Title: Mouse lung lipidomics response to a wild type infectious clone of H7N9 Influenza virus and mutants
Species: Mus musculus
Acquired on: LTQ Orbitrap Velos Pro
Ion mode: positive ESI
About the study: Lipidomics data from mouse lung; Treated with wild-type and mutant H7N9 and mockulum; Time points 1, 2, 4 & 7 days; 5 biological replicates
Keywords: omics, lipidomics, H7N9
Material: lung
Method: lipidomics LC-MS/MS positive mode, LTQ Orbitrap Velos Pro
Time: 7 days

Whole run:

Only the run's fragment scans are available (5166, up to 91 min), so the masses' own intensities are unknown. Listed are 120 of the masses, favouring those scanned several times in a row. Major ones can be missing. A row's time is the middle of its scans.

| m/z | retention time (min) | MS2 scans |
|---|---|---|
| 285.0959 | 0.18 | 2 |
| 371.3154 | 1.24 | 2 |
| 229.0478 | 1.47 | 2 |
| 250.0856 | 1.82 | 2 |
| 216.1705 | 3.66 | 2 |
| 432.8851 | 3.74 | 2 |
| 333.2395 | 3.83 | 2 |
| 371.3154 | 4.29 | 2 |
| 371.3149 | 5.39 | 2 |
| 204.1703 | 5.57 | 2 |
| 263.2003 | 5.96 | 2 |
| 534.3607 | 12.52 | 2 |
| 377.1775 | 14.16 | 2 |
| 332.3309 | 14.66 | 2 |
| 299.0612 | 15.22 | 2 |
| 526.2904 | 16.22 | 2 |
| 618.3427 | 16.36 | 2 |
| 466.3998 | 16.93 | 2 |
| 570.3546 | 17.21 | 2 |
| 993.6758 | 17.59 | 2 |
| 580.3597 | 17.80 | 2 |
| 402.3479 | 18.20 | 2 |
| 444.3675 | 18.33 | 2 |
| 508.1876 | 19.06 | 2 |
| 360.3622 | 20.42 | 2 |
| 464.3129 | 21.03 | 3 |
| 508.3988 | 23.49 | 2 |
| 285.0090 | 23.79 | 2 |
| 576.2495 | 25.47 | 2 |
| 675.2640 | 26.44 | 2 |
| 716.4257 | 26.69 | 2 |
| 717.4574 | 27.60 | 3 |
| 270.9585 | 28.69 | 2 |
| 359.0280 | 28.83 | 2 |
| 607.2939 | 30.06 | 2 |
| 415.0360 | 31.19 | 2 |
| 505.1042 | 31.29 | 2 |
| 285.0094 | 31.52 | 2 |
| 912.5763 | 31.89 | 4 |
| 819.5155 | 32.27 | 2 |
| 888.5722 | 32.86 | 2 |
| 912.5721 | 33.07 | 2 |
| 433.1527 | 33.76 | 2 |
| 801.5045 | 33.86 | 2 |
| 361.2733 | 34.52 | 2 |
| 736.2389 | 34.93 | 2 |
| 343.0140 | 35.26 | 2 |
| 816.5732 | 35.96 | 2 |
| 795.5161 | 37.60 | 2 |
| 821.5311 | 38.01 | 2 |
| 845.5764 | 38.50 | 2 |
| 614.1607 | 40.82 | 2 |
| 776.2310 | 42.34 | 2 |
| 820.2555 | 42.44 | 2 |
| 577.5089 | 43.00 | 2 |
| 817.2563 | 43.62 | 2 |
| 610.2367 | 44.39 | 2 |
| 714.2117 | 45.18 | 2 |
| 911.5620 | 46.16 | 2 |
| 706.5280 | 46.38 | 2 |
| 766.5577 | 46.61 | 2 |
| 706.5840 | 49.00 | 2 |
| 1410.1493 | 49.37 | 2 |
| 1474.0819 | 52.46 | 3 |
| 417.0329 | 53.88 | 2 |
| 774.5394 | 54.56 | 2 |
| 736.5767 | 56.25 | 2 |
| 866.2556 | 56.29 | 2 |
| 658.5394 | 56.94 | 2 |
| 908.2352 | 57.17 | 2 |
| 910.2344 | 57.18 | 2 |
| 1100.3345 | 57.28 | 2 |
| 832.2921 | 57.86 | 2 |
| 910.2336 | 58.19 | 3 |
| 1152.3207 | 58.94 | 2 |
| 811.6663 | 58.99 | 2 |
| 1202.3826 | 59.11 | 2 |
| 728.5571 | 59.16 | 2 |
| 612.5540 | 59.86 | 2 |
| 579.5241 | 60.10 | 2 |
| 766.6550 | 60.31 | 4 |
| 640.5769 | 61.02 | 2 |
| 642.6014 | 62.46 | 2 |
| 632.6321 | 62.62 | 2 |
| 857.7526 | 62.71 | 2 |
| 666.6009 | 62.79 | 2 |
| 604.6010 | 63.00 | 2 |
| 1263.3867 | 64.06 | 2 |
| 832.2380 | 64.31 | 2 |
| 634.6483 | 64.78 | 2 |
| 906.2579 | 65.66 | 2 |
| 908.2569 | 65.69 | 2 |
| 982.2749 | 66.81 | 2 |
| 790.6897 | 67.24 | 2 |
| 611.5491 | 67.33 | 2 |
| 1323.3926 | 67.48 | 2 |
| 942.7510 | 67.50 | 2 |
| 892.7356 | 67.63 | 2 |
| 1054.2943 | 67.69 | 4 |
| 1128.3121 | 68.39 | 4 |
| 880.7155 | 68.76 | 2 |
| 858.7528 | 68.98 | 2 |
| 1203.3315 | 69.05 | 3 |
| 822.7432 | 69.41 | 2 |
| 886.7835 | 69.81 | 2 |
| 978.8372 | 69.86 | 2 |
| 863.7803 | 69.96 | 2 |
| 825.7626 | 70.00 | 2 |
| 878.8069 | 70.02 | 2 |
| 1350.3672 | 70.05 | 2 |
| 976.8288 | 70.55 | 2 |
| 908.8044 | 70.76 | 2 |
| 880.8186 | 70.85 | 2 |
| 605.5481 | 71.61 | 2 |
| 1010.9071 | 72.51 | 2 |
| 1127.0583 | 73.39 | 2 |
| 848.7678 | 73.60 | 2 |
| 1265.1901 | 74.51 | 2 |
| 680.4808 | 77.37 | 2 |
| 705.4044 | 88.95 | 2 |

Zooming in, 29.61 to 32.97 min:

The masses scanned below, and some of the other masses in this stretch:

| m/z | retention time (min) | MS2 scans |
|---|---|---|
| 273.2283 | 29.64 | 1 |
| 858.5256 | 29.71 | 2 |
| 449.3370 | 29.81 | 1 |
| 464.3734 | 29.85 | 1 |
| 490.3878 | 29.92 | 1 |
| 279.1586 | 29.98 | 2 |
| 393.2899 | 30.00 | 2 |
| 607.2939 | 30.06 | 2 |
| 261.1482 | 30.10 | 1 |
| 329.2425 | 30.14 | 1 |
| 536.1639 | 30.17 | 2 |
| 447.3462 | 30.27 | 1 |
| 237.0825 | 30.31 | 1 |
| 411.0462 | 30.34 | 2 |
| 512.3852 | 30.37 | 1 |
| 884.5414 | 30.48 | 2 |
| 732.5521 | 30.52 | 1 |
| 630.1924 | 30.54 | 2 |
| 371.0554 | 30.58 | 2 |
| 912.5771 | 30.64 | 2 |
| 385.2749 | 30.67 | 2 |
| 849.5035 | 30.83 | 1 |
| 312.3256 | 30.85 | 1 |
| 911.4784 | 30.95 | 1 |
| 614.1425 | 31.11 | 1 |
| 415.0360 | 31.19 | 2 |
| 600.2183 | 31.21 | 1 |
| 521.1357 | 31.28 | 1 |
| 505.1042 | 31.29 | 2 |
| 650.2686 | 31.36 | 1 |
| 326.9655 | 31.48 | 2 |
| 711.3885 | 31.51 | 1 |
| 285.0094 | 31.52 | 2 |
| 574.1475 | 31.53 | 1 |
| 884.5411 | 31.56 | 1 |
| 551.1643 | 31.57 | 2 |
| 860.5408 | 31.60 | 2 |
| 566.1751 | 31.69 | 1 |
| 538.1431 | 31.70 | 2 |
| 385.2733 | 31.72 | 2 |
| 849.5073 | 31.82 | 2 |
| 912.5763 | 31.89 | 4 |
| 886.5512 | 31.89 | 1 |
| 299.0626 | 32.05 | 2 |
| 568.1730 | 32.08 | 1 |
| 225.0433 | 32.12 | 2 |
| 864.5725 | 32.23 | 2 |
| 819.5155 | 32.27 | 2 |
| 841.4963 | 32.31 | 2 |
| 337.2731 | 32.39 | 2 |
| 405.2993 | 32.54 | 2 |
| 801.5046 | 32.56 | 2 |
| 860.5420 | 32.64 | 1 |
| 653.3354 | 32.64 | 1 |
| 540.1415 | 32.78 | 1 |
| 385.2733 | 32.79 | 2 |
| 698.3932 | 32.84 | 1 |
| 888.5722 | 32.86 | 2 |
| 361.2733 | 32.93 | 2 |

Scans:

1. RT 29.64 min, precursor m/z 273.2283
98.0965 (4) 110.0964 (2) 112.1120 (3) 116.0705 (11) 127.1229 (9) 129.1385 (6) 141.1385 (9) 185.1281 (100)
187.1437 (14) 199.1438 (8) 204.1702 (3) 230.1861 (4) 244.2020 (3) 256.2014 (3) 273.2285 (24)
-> Ion C13H29N4O2+, likely [M+H]+ of C13H28N4O2; structure open.
Peak assignments:
- m/z 116.0705 C5H10NO2+ loss of C8H19N3
- m/z 127.1229 C7H15N2+ loss of C6H14N2O2
- m/z 129.1385 C7H17N2+ loss of C6H12N2O2
- m/z 141.1385 C8H17N2+ loss of C5H12N2O2
- m/z 185.1281 C9H17N2O2+ loss of C4H12N2
- m/z 187.1437 C9H19N2O2+ loss of C4H10N2
- m/z 199.1438 C10H19N2O2+ loss of C3H10N2
- m/z 273.2285 C13H29N4O2+ precursor

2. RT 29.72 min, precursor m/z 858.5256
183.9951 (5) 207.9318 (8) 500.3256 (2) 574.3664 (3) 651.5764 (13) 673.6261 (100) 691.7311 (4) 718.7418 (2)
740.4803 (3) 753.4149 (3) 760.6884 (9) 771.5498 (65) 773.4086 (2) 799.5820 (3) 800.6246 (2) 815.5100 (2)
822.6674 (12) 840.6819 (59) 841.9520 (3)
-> The ion is C46H78NNaO10P+. A better scan would help confirm this. Some main peaks are unassigned, so the spectrum may be mixed.

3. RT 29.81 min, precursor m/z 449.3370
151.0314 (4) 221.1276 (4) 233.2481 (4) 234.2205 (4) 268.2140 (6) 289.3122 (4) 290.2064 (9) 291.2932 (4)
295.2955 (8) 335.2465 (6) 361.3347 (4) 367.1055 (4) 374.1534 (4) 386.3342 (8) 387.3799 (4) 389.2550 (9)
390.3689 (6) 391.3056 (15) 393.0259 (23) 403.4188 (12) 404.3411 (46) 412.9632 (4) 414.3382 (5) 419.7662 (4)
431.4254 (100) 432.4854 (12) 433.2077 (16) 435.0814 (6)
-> Best ion formula, uncertain: C26H45N2O4+. A better scan would help confirm this. Some main peaks are unassigned, so the spectrum may be mixed.

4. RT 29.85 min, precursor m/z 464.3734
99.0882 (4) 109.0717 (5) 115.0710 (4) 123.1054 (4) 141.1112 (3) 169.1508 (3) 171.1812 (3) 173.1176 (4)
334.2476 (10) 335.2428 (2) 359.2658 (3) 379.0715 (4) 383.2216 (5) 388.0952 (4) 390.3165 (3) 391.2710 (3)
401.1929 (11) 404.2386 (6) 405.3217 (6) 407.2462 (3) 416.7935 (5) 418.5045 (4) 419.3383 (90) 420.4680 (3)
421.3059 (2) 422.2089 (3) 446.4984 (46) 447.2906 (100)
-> The ion is C28H50NO4+. A better scan would help confirm this. Some main peaks are unassigned, so the spectrum may be mixed.

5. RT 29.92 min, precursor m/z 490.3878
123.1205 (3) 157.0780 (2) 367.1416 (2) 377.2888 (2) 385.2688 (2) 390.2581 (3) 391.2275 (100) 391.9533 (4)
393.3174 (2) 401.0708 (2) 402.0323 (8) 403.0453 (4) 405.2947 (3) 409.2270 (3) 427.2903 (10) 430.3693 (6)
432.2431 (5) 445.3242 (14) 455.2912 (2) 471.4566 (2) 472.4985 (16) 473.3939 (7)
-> Best ion formula, uncertain: C30H52NO4+. Some main peaks are unassigned, so the spectrum may be mixed.

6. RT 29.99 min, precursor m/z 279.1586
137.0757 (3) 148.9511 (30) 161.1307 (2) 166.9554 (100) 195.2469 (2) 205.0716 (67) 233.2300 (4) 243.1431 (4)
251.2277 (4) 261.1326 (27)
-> The ion is C16H23O4+. A better scan would help confirm this. Some main peaks are unassigned, so the spectrum may be mixed.

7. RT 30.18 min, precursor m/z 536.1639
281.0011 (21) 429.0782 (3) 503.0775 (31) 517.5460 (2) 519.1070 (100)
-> Likely siloxane background ion. A better scan would help confirm this.

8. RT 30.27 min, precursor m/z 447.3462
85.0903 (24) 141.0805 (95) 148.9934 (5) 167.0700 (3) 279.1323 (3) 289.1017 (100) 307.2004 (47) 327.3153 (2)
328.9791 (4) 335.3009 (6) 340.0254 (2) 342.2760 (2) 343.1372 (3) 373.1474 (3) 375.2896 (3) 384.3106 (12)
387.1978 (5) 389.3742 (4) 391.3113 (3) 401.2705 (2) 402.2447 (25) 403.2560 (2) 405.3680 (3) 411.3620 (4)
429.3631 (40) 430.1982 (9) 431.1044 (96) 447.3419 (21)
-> Best ion formula, uncertain: C28H47O4+. A better scan would help confirm this. Some main peaks are unassigned, so the spectrum may be mixed.

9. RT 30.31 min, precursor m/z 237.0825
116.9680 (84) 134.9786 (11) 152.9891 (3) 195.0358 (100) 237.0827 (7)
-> Likely inorganic or metal-containing ion.

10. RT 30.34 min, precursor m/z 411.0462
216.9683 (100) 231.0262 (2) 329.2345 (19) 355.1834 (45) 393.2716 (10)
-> Likely inorganic or metal-containing ion. A better scan would help confirm this.

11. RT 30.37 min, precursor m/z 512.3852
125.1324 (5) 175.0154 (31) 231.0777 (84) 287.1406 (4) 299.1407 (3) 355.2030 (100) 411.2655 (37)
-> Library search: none. Candidate ion formulas, none certain: C29H55NO4P+ 0.48. By mass alone: 125.1324 C9H17+.

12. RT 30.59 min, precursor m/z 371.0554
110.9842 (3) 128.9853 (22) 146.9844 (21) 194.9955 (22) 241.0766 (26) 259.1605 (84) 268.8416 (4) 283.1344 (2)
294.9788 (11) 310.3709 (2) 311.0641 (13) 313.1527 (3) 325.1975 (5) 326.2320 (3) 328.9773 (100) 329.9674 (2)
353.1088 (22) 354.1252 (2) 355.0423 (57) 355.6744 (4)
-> Likely metal adduct ion. A better scan would help confirm this.

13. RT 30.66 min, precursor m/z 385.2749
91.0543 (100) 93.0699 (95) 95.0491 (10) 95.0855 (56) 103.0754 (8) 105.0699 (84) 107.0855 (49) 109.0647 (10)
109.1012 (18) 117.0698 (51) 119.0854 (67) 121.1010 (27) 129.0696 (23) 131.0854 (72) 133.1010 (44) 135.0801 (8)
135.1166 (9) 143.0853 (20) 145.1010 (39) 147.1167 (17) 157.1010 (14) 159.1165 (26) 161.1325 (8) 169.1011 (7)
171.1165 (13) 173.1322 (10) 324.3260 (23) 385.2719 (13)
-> The ion is C25H37O3+.
Peak assignments:
- m/z 91.0543 C7H7+
- m/z 93.0699 C7H9+
- m/z 95.0491 C6H7O+
- m/z 95.0855 C7H11+
- m/z 103.0754 C5H11O2+
- m/z 105.0699 C8H9+
- m/z 107.0855 C8H11+
- m/z 109.0647 C7H9O+
- m/z 109.1012 C8H13+
- m/z 117.0698 C9H9+
- m/z 119.0854 C9H11+
- m/z 121.1010 C9H13+
- m/z 129.0696 C10H9+
- m/z 131.0854 C10H11+
- m/z 133.1010 C10H13+
- m/z 135.0801 C9H11O+
- m/z 135.1166 C10H15+
- m/z 143.0853 C11H11+
- m/z 145.1010 C11H13+
- m/z 147.1167 C11H15+
- m/z 157.1010 C12H13+
- m/z 159.1165 C12H15+
- m/z 161.1325 C12H17+
- m/z 169.1011 C13H13+
- m/z 171.1165 C13H15+
- m/z 173.1322 C13H17+
- m/z 385.2719 C25H37O3+ precursor

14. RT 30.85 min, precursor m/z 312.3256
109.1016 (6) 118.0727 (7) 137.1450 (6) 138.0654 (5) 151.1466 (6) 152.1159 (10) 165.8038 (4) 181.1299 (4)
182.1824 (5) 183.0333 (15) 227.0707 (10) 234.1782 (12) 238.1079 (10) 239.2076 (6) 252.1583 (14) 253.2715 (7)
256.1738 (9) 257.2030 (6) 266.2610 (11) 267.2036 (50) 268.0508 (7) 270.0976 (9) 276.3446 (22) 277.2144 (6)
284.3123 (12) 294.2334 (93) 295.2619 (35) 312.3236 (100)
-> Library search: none. No confident formula. By mass alone: 109.1016 C8H13+.

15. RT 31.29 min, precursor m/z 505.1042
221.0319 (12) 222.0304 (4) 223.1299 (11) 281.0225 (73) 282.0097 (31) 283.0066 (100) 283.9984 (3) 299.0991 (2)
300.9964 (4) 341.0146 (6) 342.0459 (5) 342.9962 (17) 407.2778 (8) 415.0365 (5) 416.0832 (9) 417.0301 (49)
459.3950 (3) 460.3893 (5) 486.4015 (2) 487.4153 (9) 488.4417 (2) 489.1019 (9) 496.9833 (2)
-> Likely siloxane background ion. A better scan would help confirm this.

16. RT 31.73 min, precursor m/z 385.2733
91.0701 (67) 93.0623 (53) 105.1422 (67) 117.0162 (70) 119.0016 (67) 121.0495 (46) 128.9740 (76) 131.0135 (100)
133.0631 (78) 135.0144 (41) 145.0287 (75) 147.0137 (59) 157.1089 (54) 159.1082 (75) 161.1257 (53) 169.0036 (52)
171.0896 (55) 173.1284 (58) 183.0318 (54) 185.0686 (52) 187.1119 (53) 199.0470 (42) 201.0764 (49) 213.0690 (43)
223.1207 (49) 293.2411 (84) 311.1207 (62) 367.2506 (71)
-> Best ion formula, uncertain: C25H37O3+. Some main peaks are unassigned, so the spectrum may be mixed.

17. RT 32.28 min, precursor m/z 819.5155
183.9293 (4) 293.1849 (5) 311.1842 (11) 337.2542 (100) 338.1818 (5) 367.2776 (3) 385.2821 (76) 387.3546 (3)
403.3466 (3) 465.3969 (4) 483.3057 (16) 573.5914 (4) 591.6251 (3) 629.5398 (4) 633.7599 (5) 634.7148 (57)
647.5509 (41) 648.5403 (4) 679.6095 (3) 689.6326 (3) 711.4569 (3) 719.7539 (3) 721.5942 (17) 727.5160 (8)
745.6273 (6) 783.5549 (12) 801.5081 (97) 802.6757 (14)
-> Best ion formula, uncertain: C46H76O10P+. This ion alone may not settle the call.

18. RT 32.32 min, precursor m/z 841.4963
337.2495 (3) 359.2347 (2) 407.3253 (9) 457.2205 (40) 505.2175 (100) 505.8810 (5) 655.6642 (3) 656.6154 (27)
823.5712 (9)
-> Best ion formula, uncertain: C46H75NaO10P+.

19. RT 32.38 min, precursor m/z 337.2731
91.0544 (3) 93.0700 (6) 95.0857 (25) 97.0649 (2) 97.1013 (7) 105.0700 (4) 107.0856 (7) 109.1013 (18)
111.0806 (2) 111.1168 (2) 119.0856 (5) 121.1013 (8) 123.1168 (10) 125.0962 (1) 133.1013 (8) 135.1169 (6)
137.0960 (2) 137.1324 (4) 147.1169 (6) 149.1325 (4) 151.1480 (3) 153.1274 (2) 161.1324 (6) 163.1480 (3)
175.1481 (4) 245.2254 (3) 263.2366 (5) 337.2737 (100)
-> Probably MG 18:2, C21H38O4, as [M+H-H2O]+.
Peak assignments:
- m/z 91.0544 C7H7+
- m/z 93.0700 C7H9+
- m/z 95.0857 C7H11+
- m/z 97.0649 C6H9O+
- m/z 97.1013 C7H13+
- m/z 105.0700 C8H9+
- m/z 107.0856 C8H11+
- m/z 109.1013 C8H13+
- m/z 111.0806 C7H11O+
- m/z 111.1168 C8H15+
- m/z 119.0856 C9H11+
- m/z 121.1013 C9H13+
- m/z 123.1168 C9H15+
- m/z 125.0962 C8H13O+
- m/z 133.1013 C10H13+
- m/z 135.1169 C10H15+
- m/z 137.0960 C9H13O+
- m/z 137.1324 C10H17+
- m/z 147.1169 C11H15+ loss of C10H22O3
- m/z 149.1325 C11H17+ loss of C10H20O3
- m/z 151.1480 C11H19+ loss of C10H18O3
- m/z 153.1274 C10H17O+ loss of C11H20O2
- m/z 161.1324 C12H17+ loss of C9H20O3
- m/z 163.1480 C12H19+ loss of C9H18O3
- m/z 175.1481 C13H19+ loss of C8H18O3
- m/z 245.2254 C18H29+ loss of C3H8O3
- m/z 263.2366 C18H31O+ loss of C3H6O2
- m/z 337.2737 C21H37O3+ precursor

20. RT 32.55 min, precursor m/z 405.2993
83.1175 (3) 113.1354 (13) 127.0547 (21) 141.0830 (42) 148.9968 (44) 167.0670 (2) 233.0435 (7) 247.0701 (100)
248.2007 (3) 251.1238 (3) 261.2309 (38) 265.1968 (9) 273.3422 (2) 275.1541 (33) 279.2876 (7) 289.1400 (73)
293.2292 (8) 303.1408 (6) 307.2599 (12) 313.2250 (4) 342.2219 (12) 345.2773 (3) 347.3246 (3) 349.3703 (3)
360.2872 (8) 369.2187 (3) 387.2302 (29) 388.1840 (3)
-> Best ion formula, uncertain: C25H41O4+. A better scan would help confirm this. Some main peaks are unassigned, so the spectrum may be mixed.

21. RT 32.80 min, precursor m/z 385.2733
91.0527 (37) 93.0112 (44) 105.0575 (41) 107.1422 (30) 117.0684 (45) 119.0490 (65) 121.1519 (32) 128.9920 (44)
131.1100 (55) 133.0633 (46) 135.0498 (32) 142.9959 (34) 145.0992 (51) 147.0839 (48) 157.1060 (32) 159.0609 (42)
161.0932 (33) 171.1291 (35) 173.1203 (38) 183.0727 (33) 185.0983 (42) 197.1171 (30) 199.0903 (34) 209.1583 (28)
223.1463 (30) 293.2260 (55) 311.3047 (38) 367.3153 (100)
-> The ion is C25H37O3+. A better scan would help confirm this. Some main peaks are unassigned, so the spectrum may be mixed.

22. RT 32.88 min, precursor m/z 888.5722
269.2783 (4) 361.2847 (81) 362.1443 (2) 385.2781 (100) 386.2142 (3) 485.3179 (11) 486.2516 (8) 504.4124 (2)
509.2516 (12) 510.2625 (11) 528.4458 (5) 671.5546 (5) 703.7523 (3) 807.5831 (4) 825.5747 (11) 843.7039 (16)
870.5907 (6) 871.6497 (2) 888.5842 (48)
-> Best ion formula, uncertain: C50H83NO10P+.

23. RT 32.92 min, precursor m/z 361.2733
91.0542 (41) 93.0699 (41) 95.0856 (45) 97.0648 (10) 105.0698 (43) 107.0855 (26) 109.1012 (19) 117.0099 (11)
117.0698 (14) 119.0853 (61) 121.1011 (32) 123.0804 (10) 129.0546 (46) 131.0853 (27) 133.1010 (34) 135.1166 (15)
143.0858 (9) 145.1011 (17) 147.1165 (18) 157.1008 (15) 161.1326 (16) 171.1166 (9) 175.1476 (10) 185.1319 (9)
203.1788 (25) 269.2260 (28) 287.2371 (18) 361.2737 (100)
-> The ion is C23H37O3+.
Peak assignments:
- m/z 91.0542 C7H7+
- m/z 93.0699 C7H9+
- m/z 95.0856 C7H11+
- m/z 97.0648 C6H9O+
- m/z 105.0698 C8H9+
- m/z 107.0855 C8H11+
- m/z 109.1012 C8H13+
- m/z 117.0698 C9H9+
- m/z 119.0853 C9H11+
- m/z 121.1011 C9H13+
- m/z 123.0804 C8H11O+
- m/z 129.0546 C6H9O3+
- m/z 131.0853 C10H11+
- m/z 133.1010 C10H13+
- m/z 135.1166 C10H15+
- m/z 143.0858 C11H11+
- m/z 145.1011 C11H13+
- m/z 147.1165 C11H15+
- m/z 157.1008 C12H13+
- m/z 161.1326 C12H17+
- m/z 171.1166 C13H15+ loss of C10H22O3
- m/z 175.1476 C13H19+ loss of C10H18O3
- m/z 185.1319 C14H17+ loss of C9H20O3
- m/z 203.1788 C15H23+ loss of C8H14O3
- m/z 269.2260 C20H29+ loss of C3H8O3
- m/z 287.2371 C20H31O+ loss of C3H6O2
- m/z 361.2737 C23H37O3+ precursor

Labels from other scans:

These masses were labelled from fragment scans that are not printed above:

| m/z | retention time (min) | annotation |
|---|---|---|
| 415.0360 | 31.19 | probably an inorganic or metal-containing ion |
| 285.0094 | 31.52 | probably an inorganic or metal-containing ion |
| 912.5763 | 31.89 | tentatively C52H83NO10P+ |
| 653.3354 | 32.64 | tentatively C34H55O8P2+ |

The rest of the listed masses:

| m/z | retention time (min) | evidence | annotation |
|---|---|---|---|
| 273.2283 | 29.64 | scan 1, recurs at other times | probably C13H28N4O2 [M+H]+ (perhaps background, or a peak's tail) |
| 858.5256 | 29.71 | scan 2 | probably C46H78NNaO10P+ (the spectrum may be mixed) |
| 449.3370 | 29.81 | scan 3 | tentatively C26H45N2O4+ (the spectrum may be mixed) |
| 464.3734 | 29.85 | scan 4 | probably C28H50NO4+ (the spectrum may be mixed) |
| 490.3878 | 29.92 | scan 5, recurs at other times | tentatively C30H52NO4+ (the spectrum may be mixed) (perhaps background, or a peak's tail) |
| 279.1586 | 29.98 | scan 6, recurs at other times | probably C16H23O4+ (the spectrum may be mixed) (perhaps background, or a peak's tail) |
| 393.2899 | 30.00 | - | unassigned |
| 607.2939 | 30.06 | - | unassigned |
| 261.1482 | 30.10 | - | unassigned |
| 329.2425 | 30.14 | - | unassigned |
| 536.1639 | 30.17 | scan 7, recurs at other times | probably a siloxane background ion (perhaps background, or a peak's tail) |
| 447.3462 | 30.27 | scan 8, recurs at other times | tentatively C28H47O4+ (the spectrum may be mixed) (perhaps background, or a peak's tail) |
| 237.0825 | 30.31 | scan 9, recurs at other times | probably an inorganic or metal-containing ion (perhaps background, or a peak's tail) |
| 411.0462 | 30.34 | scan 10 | probably an inorganic or metal-containing ion |
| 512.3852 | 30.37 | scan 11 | unassigned |
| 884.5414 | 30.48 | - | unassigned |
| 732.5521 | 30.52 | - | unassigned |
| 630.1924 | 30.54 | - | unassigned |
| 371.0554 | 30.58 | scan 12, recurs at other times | probably a metal adduct ion (perhaps background, or a peak's tail) |
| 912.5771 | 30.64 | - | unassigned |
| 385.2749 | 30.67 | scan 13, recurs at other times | C25H37O3+ (perhaps background, or a peak's tail) |
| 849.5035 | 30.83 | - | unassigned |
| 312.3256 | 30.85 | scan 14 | unassigned |
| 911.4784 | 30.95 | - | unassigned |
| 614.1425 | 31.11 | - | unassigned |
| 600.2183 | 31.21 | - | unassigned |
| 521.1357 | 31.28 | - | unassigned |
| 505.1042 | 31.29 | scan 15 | probably a siloxane background ion |
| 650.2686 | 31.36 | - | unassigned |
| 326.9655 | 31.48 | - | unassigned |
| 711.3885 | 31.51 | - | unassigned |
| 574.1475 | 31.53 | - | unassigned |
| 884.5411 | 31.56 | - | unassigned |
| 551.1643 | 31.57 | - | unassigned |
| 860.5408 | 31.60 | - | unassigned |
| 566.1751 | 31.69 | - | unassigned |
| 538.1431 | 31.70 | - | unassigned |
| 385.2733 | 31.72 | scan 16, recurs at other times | tentatively C25H37O3+ (the spectrum may be mixed) (perhaps background, or a peak's tail) |
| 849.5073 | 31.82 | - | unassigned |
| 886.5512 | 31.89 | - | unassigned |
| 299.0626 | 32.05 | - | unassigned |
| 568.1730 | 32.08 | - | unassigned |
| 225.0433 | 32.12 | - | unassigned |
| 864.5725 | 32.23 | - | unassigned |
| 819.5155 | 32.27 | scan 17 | tentatively C46H76O10P+ |
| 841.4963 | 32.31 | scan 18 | tentatively C46H75NaO10P+ |
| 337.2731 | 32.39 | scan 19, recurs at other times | likely MG 18:2, C21H38O4 [M+H-H2O]+ (perhaps background, or a peak's tail) |
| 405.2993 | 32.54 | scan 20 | tentatively C25H41O4+ (the spectrum may be mixed) |
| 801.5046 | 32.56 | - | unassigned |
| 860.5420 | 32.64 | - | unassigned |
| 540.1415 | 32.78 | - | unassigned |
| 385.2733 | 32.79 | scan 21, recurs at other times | probably C25H37O3+ (the spectrum may be mixed) (perhaps background, or a peak's tail) |
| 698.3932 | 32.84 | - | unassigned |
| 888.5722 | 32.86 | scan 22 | tentatively C50H83NO10P+ |
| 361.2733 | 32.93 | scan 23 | C23H37O3+ |